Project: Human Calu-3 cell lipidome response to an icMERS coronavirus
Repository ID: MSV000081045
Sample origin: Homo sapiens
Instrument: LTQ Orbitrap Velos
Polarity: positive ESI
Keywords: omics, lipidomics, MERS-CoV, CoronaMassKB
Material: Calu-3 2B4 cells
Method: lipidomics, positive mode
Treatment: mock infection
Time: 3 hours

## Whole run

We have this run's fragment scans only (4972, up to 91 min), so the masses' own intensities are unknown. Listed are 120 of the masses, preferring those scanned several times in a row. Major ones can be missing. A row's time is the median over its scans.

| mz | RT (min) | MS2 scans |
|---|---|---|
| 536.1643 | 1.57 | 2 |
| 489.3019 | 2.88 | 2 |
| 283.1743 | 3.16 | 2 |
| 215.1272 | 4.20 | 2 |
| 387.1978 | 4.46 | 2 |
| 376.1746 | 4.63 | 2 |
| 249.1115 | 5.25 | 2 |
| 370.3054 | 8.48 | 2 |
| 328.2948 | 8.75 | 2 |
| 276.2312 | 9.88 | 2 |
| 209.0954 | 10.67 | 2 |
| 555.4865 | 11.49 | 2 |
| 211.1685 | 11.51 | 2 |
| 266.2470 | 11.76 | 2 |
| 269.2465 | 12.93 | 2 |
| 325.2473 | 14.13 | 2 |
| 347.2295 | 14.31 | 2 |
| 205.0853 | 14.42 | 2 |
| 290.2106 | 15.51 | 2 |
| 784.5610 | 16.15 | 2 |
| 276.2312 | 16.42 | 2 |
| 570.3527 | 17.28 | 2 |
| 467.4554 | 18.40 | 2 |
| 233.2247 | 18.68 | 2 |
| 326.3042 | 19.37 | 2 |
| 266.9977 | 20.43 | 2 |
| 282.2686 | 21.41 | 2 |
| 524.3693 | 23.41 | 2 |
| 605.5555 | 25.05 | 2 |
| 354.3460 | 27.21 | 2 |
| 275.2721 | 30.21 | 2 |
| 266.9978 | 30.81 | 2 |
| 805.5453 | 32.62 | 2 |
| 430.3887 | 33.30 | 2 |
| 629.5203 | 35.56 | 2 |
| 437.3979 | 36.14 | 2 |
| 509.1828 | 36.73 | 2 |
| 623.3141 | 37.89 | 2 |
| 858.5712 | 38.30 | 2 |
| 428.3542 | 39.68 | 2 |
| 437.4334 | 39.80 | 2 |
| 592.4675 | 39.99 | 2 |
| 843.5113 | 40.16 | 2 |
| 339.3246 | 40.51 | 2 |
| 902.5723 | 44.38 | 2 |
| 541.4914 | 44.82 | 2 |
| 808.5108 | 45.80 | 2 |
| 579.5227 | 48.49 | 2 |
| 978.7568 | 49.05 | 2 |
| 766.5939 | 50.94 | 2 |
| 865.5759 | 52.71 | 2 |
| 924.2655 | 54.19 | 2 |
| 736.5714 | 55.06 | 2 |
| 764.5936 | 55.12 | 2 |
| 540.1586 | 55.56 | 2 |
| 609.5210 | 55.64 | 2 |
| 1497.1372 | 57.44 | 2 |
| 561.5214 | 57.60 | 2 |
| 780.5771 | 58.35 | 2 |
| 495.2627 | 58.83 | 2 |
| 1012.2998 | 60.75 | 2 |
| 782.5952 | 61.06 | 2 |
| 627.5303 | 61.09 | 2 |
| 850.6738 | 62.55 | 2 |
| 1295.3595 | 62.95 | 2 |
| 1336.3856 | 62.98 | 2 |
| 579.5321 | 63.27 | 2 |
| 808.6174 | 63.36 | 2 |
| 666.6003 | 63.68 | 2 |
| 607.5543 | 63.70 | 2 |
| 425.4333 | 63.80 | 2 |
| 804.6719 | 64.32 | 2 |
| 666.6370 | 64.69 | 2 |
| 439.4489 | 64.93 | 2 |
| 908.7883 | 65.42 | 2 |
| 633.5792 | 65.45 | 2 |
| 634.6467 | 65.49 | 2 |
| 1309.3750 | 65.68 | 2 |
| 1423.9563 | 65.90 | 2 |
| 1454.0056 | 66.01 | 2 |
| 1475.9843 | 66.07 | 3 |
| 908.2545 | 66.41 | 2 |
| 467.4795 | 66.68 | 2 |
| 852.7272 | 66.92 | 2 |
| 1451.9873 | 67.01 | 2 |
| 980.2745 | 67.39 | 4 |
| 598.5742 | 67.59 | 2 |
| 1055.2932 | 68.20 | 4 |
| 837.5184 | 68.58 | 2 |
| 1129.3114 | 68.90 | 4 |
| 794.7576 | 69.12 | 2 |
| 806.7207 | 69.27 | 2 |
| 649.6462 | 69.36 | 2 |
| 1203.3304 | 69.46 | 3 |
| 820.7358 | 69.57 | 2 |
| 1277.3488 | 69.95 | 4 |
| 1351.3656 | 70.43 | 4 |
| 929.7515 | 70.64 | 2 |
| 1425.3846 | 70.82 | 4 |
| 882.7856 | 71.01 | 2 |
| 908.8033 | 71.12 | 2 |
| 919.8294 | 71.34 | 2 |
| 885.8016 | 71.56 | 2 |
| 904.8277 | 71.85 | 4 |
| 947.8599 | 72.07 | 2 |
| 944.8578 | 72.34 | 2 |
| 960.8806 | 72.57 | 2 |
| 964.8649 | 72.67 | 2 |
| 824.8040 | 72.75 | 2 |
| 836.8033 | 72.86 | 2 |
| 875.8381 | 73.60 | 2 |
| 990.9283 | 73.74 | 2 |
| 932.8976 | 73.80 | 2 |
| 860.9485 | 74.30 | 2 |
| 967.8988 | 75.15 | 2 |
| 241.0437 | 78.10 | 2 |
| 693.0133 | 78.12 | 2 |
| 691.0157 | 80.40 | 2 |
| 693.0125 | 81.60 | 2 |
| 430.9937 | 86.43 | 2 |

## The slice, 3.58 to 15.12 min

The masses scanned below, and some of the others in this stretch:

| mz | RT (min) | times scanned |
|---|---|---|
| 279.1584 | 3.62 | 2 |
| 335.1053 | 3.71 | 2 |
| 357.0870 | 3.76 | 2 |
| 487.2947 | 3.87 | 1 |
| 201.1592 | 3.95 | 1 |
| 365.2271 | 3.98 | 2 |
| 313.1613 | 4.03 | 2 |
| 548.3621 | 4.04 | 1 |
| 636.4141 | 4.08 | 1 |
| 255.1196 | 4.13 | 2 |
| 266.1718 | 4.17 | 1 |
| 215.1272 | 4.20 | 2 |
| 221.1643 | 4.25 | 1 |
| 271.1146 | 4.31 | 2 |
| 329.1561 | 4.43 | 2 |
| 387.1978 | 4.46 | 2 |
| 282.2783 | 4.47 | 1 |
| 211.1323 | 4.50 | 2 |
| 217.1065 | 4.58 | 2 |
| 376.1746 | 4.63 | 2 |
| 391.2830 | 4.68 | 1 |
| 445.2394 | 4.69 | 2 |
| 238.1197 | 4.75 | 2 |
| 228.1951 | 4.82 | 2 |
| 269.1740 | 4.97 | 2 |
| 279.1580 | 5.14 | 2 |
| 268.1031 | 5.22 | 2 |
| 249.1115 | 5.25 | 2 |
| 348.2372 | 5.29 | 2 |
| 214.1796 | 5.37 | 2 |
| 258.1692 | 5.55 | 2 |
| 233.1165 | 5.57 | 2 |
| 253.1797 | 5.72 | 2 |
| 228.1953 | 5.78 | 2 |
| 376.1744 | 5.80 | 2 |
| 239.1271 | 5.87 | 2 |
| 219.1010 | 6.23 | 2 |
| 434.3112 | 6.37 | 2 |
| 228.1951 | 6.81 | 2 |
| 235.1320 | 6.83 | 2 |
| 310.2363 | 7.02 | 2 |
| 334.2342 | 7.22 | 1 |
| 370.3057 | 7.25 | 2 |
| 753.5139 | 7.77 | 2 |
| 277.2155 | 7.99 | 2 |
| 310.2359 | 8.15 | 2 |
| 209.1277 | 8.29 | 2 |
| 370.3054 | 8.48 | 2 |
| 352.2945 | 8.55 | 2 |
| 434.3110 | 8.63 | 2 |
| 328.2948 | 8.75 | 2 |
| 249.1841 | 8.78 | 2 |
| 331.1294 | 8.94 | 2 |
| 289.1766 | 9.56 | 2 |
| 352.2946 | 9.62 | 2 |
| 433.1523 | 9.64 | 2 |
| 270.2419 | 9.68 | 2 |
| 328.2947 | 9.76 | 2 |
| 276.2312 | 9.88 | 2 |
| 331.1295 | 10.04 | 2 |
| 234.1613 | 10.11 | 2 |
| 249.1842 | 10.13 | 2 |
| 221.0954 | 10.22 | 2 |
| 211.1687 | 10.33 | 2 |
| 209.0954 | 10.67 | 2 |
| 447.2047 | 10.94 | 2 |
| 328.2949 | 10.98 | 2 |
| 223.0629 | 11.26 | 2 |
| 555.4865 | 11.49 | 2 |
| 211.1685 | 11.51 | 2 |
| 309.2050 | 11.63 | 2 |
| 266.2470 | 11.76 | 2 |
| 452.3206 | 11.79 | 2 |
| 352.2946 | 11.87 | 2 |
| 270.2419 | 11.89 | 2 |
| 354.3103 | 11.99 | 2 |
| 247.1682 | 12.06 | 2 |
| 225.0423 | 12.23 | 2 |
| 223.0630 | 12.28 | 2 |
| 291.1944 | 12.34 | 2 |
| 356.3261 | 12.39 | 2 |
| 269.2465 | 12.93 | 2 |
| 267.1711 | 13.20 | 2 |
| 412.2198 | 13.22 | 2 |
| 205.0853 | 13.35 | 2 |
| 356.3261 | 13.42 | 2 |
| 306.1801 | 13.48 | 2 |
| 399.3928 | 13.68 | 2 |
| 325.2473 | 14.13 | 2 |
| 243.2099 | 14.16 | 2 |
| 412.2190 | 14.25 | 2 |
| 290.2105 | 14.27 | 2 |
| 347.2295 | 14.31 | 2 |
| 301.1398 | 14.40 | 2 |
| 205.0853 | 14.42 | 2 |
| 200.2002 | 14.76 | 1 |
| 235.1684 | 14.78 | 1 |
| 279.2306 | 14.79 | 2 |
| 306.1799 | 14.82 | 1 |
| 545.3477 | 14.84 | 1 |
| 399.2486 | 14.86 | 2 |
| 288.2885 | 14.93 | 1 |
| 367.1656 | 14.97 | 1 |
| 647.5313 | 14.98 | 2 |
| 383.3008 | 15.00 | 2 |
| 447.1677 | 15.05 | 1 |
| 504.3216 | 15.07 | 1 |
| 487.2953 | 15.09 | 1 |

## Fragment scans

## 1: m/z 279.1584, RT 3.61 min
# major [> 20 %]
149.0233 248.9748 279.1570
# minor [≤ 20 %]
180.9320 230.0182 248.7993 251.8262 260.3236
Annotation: Ion C16H23O4+, likely [M+H]+ of C16H22O4; structure open.

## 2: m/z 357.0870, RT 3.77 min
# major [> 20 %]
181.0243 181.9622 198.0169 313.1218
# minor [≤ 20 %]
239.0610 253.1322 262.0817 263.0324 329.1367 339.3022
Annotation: Likely Penicillin G, CC1(C)SC2C(NC(=O)Cc3ccccc3)C(=O)N2C1C(=O)O or a close isomer (C16H18N2O4S, [M+Na]+). Class: Peptidomimetics. This scan alone may not settle the call.
Fragment ions:
- m/z 181.0243 C7H5N2O4+ loss of C9H13NaS
- m/z 198.0169 C9H5NNaO3+ loss of C7H13NOS
- m/z 239.0610 C12H12N2NaS+ loss of C4H6O4

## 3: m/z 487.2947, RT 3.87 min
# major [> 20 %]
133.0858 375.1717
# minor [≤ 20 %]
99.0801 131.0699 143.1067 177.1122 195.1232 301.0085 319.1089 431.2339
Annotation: Ion C29H44O4P+, likely [M+H]+ of C29H43O4P; structure open.
Fragment ions:
- m/z 99.0801 C6H11O+
- m/z 319.1089 C17H20O4P+ loss of C12H24
- m/z 375.1717 C21H28O4P+ loss of C8H16
- m/z 431.2339 C25H36O4P+ loss of C4H8
Ranked candidates for C29H43O4P [M+H]+:
- CC(C)(C)c1cc2c(c(C(C)(C)C)c1)OP(=O)(O)Oc1c(cc(C(C)(C)C)cc1C(C)(C)C)C2, p=0.52
- none of these, p=0.48

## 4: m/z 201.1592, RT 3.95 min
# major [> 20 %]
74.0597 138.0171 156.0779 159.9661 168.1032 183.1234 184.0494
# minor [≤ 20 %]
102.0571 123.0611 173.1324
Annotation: Tentative composition C10H21N2O2+. Some main peaks are unassigned, so the spectrum may be mixed.

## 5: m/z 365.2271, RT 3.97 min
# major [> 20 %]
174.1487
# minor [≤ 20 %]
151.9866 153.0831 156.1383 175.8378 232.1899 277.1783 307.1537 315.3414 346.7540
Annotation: Small ions: 174.1487 C9H20NO2+. Candidate ion formulas, none certain: C16H33N2O7+, score 0.19.

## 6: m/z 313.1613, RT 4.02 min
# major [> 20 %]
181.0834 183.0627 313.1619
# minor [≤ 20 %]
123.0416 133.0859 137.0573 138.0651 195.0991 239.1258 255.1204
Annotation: Ion C14H26NaO6+, likely [M+Na]+ of C14H26O6; structure open.
Fragment ions:
- m/z 123.0416 C5H8NaO2+ loss of C9H18O4
- m/z 181.0834 C8H14NaO3+ loss of C6H12O3
- m/z 183.0627 C7H12NaO4+ loss of C7H14O2
- m/z 195.0991 C9H16NaO3+ loss of C5H10O3
- m/z 255.1204 C11H20NaO5+ loss of C3H6O
- m/z 313.1619 precursor

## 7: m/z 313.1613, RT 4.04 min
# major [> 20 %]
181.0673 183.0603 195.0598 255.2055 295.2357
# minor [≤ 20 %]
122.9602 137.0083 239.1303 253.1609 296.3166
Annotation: Tentative composition C14H26NaO6+. This scan alone may not settle the call. Some main peaks are unassigned, so the spectrum may be mixed.

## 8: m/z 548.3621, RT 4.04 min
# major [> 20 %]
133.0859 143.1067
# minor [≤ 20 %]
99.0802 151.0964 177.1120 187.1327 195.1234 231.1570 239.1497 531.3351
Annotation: Ion C24H54NO12+, likely [M+NH4]+ of C24H50O12; structure open. Class: Organooxygen compounds.
Fragment ions:
- m/z 99.0802 C6H11O+
- m/z 133.0859 C6H13O3+
- m/z 143.1067 C8H15O2+
- m/z 151.0964 C6H15O4+
- m/z 177.1120 C8H17O4+
- m/z 187.1327 C10H19O3+
- m/z 239.1497 C10H23O6+
- m/z 531.3351 C24H51O12+ loss of NH3

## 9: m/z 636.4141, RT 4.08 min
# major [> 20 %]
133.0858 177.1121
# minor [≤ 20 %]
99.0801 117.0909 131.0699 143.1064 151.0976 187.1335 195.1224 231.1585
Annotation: Tentative composition C28H62NO14+.
Fragment ions:
- m/z 99.0801 C6H11O+
- m/z 131.0699 C6H11O3+
- m/z 133.0858 C6H13O3+
- m/z 143.1064 C8H15O2+
- m/z 177.1121 C8H17O4+
- m/z 187.1335 C10H19O3+
- m/z 231.1585 C12H23O4+
Ranked candidates for C28H58O14 [M+NH4]+:
- OCCOCCOCCOCCOCCOCCOCCCCOCCOCCOCCOCCOCCOCCO (in silico), p=0.08
- OCCOCCOCCOCCOCCOCCCCOCCOCCOCCOCCOCCOCCOCCO (in silico), p=0.03
- none of these, p=0.89

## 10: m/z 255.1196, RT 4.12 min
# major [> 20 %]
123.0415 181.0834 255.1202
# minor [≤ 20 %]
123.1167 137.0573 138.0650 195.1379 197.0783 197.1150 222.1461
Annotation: Tentative composition C11H20NaO5+.
Fragment ions:
- m/z 123.0415 C5H8NaO2+ loss of C6H12O3
- m/z 123.1167 C9H15+ loss of C2H5NaO5
- m/z 137.0573 C6H10NaO2+ loss of C5H10O3
- m/z 181.0834 C8H14NaO3+ loss of C3H6O2
- m/z 197.1150 C9H18NaO3+ loss of C2H2O2
- m/z 255.1202 precursor

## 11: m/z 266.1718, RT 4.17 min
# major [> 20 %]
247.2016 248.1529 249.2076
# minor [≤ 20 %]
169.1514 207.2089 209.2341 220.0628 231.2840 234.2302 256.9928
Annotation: Tentative composition C13H25NNaO3+. Another ion of the same compound would help confirm this. Some main peaks are unassigned, so the spectrum may be mixed.

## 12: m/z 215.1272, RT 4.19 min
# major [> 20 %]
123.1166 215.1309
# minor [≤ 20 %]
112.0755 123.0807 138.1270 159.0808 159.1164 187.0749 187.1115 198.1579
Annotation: Small ions: 123.1166 C9H15+, 123.0807 C8H11O+.

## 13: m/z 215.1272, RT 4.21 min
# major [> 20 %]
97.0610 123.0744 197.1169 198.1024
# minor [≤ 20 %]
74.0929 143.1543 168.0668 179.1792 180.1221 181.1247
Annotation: Losses from the precursor: NH3 to 198.1024, H2O to 197.1169.

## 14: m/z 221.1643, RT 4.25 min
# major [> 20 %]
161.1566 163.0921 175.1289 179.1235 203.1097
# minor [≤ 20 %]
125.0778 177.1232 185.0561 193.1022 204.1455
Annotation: Tentative composition C13H21N2O+. This scan alone may not settle the call. Some main peaks are unassigned, so the spectrum may be mixed.

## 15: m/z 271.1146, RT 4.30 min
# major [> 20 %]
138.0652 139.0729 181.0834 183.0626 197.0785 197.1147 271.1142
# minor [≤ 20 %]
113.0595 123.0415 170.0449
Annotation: Losses from the precursor: C2H2O3 to 197.1147, C5H8O4 to 139.0729. Small ions: 113.0595 C6H9O2+.

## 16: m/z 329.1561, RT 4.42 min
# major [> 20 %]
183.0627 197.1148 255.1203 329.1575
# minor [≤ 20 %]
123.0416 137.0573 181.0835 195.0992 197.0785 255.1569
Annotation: Losses from the precursor: C2H2O3 to 255.1569, C5H8O4 to 197.1148. Candidate ion formulas, none certain: C14H26NaO7+, score 0.14.

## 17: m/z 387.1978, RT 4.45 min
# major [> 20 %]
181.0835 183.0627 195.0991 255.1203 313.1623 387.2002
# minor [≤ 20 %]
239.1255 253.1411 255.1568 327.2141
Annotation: Ion C17H32NaO8+, likely [M+Na]+ of C17H32O8; structure open.
Fragment ions:
- m/z 181.0835 C8H14NaO3+
- m/z 183.0627 C7H12NaO4+
- m/z 195.0991 C9H16NaO3+ loss of C8H16O5
- m/z 239.1255 C11H20NaO4+ loss of C6H12O4
- m/z 253.1411 C12H22NaO4+ loss of C5H10O4
- m/z 255.1203 C11H20NaO5+ loss of C6H12O3
- m/z 255.1568 C12H24NaO4+ loss of C5H8O4
- m/z 313.1623 C14H26NaO6+ loss of C3H6O2
- m/z 387.2002 precursor

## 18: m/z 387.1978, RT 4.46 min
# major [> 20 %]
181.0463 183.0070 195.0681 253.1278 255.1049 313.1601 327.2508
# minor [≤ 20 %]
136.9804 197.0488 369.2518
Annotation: Tentative composition C17H32NaO8+. This scan alone may not settle the call.

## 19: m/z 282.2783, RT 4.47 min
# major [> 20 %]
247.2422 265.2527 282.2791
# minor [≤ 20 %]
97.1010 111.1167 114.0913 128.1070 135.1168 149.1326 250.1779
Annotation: Tentatively the lipid FA 18:1 amide (C18H35NO, [M+H]+).
Fragment ions:
- m/z 97.1010 C7H13+ loss of C11H23NO
- m/z 111.1167 C8H15+ loss of C10H21NO
- m/z 114.0913 C6H12NO+ loss of C12H24
- m/z 128.1070 C7H14NO+ loss of C11H22
- m/z 135.1168 C10H15+
- m/z 149.1326 C11H17+
- m/z 247.2422 C18H31+ loss of H2O + NH3
- m/z 265.2527 C18H33O+ loss of NH3
- m/z 282.2791 precursor

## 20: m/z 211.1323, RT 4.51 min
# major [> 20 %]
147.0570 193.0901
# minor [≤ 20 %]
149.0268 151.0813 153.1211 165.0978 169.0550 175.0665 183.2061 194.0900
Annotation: The ion is C12H19O3+. This scan alone may not settle the call. Some main peaks are unassigned, so the spectrum may be mixed.

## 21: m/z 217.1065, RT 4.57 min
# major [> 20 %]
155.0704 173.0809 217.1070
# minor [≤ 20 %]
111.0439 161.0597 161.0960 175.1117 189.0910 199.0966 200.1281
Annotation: Tentative composition C10H17O5+. The call may need more than this one scan.
Fragment ions:
- m/z 111.0439 C6H7O2+ loss of C4H10O3
- m/z 155.0704 C8H11O3+ loss of C2H6O2
- m/z 173.0809 C8H13O4+ loss of C2H4O
- m/z 199.0966 C10H15O4+ loss of H2O
- m/z 217.1070 precursor
Ranked candidates:
- Lactone G (AA-DEG), O=C1CCCCC(=O)OCCOCCO1 as [M+H]+, p=0.27
- bis(2-hydroxyethyl) hexanedioate, O=C(CCCCC(=O)OCCO)OCCO as [M+H-H2O]+, p=0.11
- none of these, p=0.62

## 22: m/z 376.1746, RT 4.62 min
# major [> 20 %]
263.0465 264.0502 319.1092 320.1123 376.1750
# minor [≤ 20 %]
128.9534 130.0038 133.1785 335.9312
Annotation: Tentative composition C20H26NO6+. This scan alone may not settle the call.
Fragment ions:
- m/z 264.0502 C12H10NO6+ loss of C8H16
- m/z 320.1123 C16H18NO6+ loss of C4H8
- m/z 376.1750 precursor

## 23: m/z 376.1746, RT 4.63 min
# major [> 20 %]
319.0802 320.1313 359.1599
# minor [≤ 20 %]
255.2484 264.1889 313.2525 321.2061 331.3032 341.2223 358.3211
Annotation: Tentative composition C20H26NO6+. This scan alone may not settle the call. Some main peaks are unassigned, so the spectrum may be mixed.

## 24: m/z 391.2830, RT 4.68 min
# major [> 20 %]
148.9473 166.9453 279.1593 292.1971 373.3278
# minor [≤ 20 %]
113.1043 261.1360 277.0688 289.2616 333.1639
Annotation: Tentative composition C24H39O4+. Some main peaks are unassigned, so the spectrum may be mixed.

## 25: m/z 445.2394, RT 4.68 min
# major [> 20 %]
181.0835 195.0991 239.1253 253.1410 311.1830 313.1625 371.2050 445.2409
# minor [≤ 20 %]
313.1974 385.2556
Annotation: Tentative composition C20H38NaO9+.
Fragment ions:
- m/z 181.0835 C8H14NaO3+
- m/z 195.0991 C9H16NaO3+
- m/z 239.1253 C11H20NaO4+
- m/z 253.1410 C12H22NaO4+ loss of C8H16O5
- m/z 311.1830 C15H28NaO5+ loss of C5H10O4
- m/z 313.1625 C14H26NaO6+ loss of C6H12O3
- m/z 313.1974 C15H30NaO5+ loss of C5H8O4
- m/z 445.2409 precursor

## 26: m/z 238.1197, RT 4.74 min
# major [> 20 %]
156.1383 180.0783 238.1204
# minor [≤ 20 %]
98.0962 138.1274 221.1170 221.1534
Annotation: Tentative composition C11H21KNO2+. Another ion of the same compound would help confirm this.
Fragment ions:
- m/z 98.0962 C6H12N+ loss of C5H9KO2
- m/z 156.1383 C9H18NO+ loss of C2H3KO
- m/z 180.0783 C8H15KNO+ loss of C3H6O
- m/z 238.1204 precursor

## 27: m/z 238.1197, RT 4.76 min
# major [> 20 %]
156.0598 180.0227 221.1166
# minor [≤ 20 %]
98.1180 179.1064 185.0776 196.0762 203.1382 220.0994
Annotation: The ion is C11H21KNO2+. Another ion of the same compound would help confirm this. Some main peaks are unassigned, so the spectrum may be mixed.

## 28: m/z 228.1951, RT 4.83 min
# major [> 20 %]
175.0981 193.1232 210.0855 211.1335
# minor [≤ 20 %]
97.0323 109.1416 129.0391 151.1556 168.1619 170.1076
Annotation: The ion is C13H26NO2+. This scan alone may not settle the call. Some main peaks are unassigned, so the spectrum may be mixed.

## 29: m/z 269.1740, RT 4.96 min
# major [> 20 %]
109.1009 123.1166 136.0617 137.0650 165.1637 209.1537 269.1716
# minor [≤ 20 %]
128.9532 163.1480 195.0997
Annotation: Losses from the precursor: C2H4O2 to 209.1537, C6H10O4 to 123.1166. Small ions: 165.1637 C12H21+, 163.1480 C12H19+, 123.1166 C9H15+, 109.1009 C8H13+.

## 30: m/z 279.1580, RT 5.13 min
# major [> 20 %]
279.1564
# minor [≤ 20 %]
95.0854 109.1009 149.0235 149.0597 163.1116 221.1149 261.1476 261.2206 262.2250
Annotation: Losses from the precursor: H2O to 261.1476. Small ions: 163.1116 C11H15O+, 109.1009 C8H13+, 95.0854 C7H11+.

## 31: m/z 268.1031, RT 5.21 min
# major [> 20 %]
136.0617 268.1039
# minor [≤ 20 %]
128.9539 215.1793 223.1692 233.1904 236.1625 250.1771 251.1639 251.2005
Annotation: Losses from the precursor: C5H8O4 to 136.0617. Small ions: 136.0617 C5H6N5+. Candidate ion formulas, none certain: C10H14N5O4+, score 0.37.

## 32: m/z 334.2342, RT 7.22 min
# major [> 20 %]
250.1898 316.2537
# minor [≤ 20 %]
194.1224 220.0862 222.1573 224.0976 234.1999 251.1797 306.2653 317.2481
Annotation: The ion is C18H33NNaO3+. Another ion of the same compound would help confirm this.

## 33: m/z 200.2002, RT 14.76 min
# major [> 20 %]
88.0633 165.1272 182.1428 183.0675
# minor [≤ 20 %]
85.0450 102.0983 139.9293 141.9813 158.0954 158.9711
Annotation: Tentative composition C12H26NO+. Some main peaks are unassigned, so the spectrum may be mixed.

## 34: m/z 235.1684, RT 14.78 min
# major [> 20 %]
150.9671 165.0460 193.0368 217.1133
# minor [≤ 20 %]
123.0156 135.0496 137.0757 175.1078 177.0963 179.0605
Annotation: The ion is C15H23O2+. This scan alone may not settle the call. Some main peaks are unassigned, so the spectrum may be mixed.

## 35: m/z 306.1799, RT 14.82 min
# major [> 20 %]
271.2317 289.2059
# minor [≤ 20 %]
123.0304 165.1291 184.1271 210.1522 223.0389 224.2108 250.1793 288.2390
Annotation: Tentative composition C16H24N3O3+. This scan alone may not settle the call. Some main peaks are unassigned, so the spectrum may be mixed.

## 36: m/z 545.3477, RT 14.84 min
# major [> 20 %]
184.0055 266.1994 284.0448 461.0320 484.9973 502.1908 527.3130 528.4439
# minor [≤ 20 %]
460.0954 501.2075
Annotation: Tentative composition C31H50N2O4P+. Another ion of the same compound would help confirm this.

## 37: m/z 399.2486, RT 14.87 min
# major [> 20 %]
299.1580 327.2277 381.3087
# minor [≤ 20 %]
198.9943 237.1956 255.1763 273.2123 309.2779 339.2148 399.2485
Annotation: Tentative composition C18H40O7P+. Some main peaks are unassigned, so the spectrum may be mixed.

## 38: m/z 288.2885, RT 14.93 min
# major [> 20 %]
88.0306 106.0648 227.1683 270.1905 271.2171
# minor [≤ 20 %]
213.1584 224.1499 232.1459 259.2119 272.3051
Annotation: Tentative composition C17H38NO2+.

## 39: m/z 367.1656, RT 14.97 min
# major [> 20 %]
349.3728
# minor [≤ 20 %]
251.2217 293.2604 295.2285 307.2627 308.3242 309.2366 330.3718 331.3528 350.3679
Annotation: Tentative composition C22H19N6+. This scan alone may not settle the call. Some main peaks are unassigned, so the spectrum may be mixed.

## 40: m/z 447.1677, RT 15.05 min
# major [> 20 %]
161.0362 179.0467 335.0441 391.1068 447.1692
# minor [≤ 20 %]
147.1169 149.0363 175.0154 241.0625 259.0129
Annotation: Losses from the precursor: C4H8 to 391.1068. Candidate ion formulas, none certain: C20H33O7P2+, score 0.43; C25H29NaO4P+, score 0.10.

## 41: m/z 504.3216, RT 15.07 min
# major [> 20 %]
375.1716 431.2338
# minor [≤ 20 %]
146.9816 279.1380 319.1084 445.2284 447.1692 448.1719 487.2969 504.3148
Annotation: Tentative composition C29H47NO4P+.
Fragment ions:
- m/z 319.1084 C17H20O4P+ loss of C12H27N
- m/z 375.1716 C21H28O4P+ loss of C8H19N
- m/z 431.2338 C25H36O4P+ loss of C4H11N
- m/z 487.2969 C29H44O4P+ loss of NH3
Ranked candidates for C29H43O4P [M+NH4]+:
- CC(C)(C)c1cc2c(c(C(C)(C)C)c1)OP(=O)(O)Oc1c(cc(C(C)(C)C)cc1C(C)(C)C)C2, p=0.47
- none of these, p=0.53

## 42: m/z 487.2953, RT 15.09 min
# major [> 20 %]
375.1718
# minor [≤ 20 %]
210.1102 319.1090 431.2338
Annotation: Tentatively CC(C)(C)c1cc2c(c(C(C)(C)C)c1)OP(=O)(O)Oc1c(cc(C(C)(C)C)cc1C(C)(C)C)C2 (C29H43O4P, [M+H]+). Class: Organic phosphoric acids and derivatives.
Fragment ions:
- m/z 319.1090 C17H20O4P+ loss of C12H24
- m/z 375.1718 C21H28O4P+ loss of C8H16
- m/z 431.2338 C25H36O4P+ loss of C4H8
Ranked candidates for C29H43O4P [M+H]+:
- CC(C)(C)c1cc2c(c(C(C)(C)C)c1)OP(=O)(O)Oc1c(cc(C(C)(C)C)cc1C(C)(C)C)C2, p=0.53
- CC(C)(C)c1ccc2c(C(C)(C)C)c1Cc1c(C(C)(C)C)ccc(c1C(C)(C)C)OP(=O)(O)O2, p=0.04
- COP1(=O)Oc2c(cc(C(C)(C)C)cc2C(C)(C)C)-c2cc(C(C)(C)C)cc(C(C)(C)C)c2O1, p=0.04
- CC(C)(C)c1cc2c(c(C(C)(C)C)c1)Cc1c(cc(C(C)(C)C)cc1C(C)(C)C)OP(=O)(O)O2, p=0.04
- none of these, p=0.35

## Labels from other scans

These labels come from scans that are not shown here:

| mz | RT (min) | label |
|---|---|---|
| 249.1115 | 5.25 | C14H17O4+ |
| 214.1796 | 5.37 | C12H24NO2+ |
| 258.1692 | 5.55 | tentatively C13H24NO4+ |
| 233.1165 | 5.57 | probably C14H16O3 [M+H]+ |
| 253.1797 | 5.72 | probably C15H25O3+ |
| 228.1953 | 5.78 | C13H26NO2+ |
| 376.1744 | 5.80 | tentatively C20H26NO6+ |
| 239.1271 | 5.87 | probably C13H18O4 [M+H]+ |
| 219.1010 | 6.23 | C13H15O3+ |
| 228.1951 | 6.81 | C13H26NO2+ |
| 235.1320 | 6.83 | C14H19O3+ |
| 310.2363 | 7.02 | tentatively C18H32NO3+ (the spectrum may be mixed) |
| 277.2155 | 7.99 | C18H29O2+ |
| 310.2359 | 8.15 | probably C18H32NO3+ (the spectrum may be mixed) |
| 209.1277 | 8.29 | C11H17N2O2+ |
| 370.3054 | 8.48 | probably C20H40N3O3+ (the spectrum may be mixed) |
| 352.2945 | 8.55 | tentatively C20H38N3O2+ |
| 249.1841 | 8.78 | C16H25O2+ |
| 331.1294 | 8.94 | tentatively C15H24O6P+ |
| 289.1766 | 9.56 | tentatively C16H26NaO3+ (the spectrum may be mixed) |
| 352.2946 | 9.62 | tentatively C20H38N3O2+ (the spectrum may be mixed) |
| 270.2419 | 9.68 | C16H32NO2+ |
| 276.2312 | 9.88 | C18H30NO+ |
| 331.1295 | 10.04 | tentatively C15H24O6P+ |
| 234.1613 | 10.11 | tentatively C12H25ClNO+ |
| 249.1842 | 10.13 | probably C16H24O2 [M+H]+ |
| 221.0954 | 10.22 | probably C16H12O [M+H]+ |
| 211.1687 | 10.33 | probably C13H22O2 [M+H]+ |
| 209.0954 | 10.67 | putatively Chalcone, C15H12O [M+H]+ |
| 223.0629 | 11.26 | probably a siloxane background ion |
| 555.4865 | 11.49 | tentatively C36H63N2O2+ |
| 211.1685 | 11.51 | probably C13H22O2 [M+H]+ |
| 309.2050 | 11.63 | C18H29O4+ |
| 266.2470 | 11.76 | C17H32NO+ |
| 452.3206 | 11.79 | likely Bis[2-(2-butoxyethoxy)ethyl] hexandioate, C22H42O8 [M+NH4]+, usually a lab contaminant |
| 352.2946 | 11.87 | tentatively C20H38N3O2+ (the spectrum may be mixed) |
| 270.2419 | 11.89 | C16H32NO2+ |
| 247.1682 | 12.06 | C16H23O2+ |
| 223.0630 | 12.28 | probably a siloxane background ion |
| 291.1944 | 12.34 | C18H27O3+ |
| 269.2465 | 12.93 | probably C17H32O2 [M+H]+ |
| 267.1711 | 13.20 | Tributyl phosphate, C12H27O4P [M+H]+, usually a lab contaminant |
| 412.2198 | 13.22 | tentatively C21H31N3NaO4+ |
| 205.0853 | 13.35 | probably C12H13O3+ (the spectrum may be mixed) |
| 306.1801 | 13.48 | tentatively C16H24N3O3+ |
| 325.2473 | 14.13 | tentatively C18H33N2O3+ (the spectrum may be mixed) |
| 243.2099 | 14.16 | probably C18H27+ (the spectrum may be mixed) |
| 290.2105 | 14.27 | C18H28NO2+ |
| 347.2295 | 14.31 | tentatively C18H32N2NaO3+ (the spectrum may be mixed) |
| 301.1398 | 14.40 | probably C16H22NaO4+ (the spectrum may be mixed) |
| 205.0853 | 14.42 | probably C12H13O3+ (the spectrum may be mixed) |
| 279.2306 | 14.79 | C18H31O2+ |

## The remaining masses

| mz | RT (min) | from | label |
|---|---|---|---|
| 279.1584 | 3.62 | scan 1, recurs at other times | probably C16H22O4 [M+H]+ (perhaps background, or a peak's tail) |
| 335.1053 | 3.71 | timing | probably [M+H]+ of the molecule that gives 357.0870 (likely Penicillin G or an isomer) |
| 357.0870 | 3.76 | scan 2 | likely Penicillin G or an isomer, C16H18N2O4S [M+Na]+ |
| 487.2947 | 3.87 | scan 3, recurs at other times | probably C29H43O4P [M+H]+ (perhaps background, or a peak's tail) |
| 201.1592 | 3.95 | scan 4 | tentatively C10H21N2O2+ (the spectrum may be mixed) |
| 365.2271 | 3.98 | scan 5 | not assigned |
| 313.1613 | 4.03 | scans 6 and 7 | probably C14H26O6 [M+Na]+ |
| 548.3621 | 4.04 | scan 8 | probably C24H50O12 [M+NH4]+ |
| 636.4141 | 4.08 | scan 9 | tentatively C28H62NO14+ |
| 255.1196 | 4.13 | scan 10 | tentatively C11H20NaO5+ |
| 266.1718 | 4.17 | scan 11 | tentatively C13H25NNaO3+ (the spectrum may be mixed) |
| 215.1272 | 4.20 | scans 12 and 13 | not assigned |
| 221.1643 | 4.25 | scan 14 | tentatively C13H21N2O+ (the spectrum may be mixed) |
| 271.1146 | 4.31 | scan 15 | not assigned |
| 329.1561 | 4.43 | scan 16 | not assigned |
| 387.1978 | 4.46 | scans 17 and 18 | probably C17H32O8 [M+Na]+ |
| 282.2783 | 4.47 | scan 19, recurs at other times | tentatively FA 18:1 amide, C18H35NO [M+H]+, usually a lab contaminant (perhaps background, or a peak's tail) |
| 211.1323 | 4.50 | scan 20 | probably C12H19O3+ (the spectrum may be mixed) |
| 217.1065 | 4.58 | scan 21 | tentatively C10H17O5+ |
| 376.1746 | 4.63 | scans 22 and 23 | tentatively C20H26NO6+ |
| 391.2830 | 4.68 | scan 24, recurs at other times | tentatively C24H39O4+ (the spectrum may be mixed) (perhaps background, or a peak's tail) |
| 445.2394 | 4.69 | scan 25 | tentatively C20H38NaO9+ |
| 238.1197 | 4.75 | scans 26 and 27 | tentatively C11H21KNO2+ |
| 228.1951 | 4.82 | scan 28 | probably C13H26NO2+ (the spectrum may be mixed) |
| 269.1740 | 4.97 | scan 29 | not assigned |
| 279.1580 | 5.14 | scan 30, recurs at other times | not assigned (perhaps background, or a peak's tail) |
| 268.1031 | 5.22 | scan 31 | not assigned |
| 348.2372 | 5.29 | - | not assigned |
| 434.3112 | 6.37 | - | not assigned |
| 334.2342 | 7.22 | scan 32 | probably C18H33NNaO3+ |
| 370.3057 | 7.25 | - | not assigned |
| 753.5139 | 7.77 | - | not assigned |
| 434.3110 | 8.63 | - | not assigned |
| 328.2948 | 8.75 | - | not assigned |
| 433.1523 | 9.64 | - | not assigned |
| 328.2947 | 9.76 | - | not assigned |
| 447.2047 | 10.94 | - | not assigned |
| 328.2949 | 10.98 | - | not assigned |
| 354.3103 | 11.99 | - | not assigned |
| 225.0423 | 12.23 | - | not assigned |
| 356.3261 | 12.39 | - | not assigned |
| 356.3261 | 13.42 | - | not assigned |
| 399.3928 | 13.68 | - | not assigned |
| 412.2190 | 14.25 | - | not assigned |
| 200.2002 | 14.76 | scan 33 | tentatively C12H26NO+ (the spectrum may be mixed) |
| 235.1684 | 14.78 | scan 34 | probably C15H23O2+ (the spectrum may be mixed) |
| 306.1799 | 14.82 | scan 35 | tentatively C16H24N3O3+ (the spectrum may be mixed) |
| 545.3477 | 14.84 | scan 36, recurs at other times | tentatively C31H50N2O4P+ (perhaps background, or a peak's tail) |
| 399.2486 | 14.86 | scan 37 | tentatively C18H40O7P+ (the spectrum may be mixed) |
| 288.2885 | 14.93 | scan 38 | tentatively C17H38NO2+ |
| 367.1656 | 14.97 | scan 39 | tentatively C22H19N6+ (the spectrum may be mixed) |
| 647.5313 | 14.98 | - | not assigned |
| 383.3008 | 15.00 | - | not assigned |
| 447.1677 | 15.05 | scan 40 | not assigned |
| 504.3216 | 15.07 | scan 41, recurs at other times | tentatively C29H47NO4P+ (perhaps background, or a peak's tail) |
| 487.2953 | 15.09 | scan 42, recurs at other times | tentatively CC(C)(C)c1cc2c(c(C(C)(C)C)c1)OP(=O)(O)Oc1c(cc(C(C)(C)C)cc1C(C)(C)C)C2, C29H43O4P [M+H]+, usually a lab contaminant (perhaps background, or a peak's tail) |

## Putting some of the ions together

- At 3.76 min, 2 masses probably come from one molecule, likely Penicillin G or an isomer (C16H18N2O4S): 357.0870 [M+Na]+ and 335.1053 [M+H]+.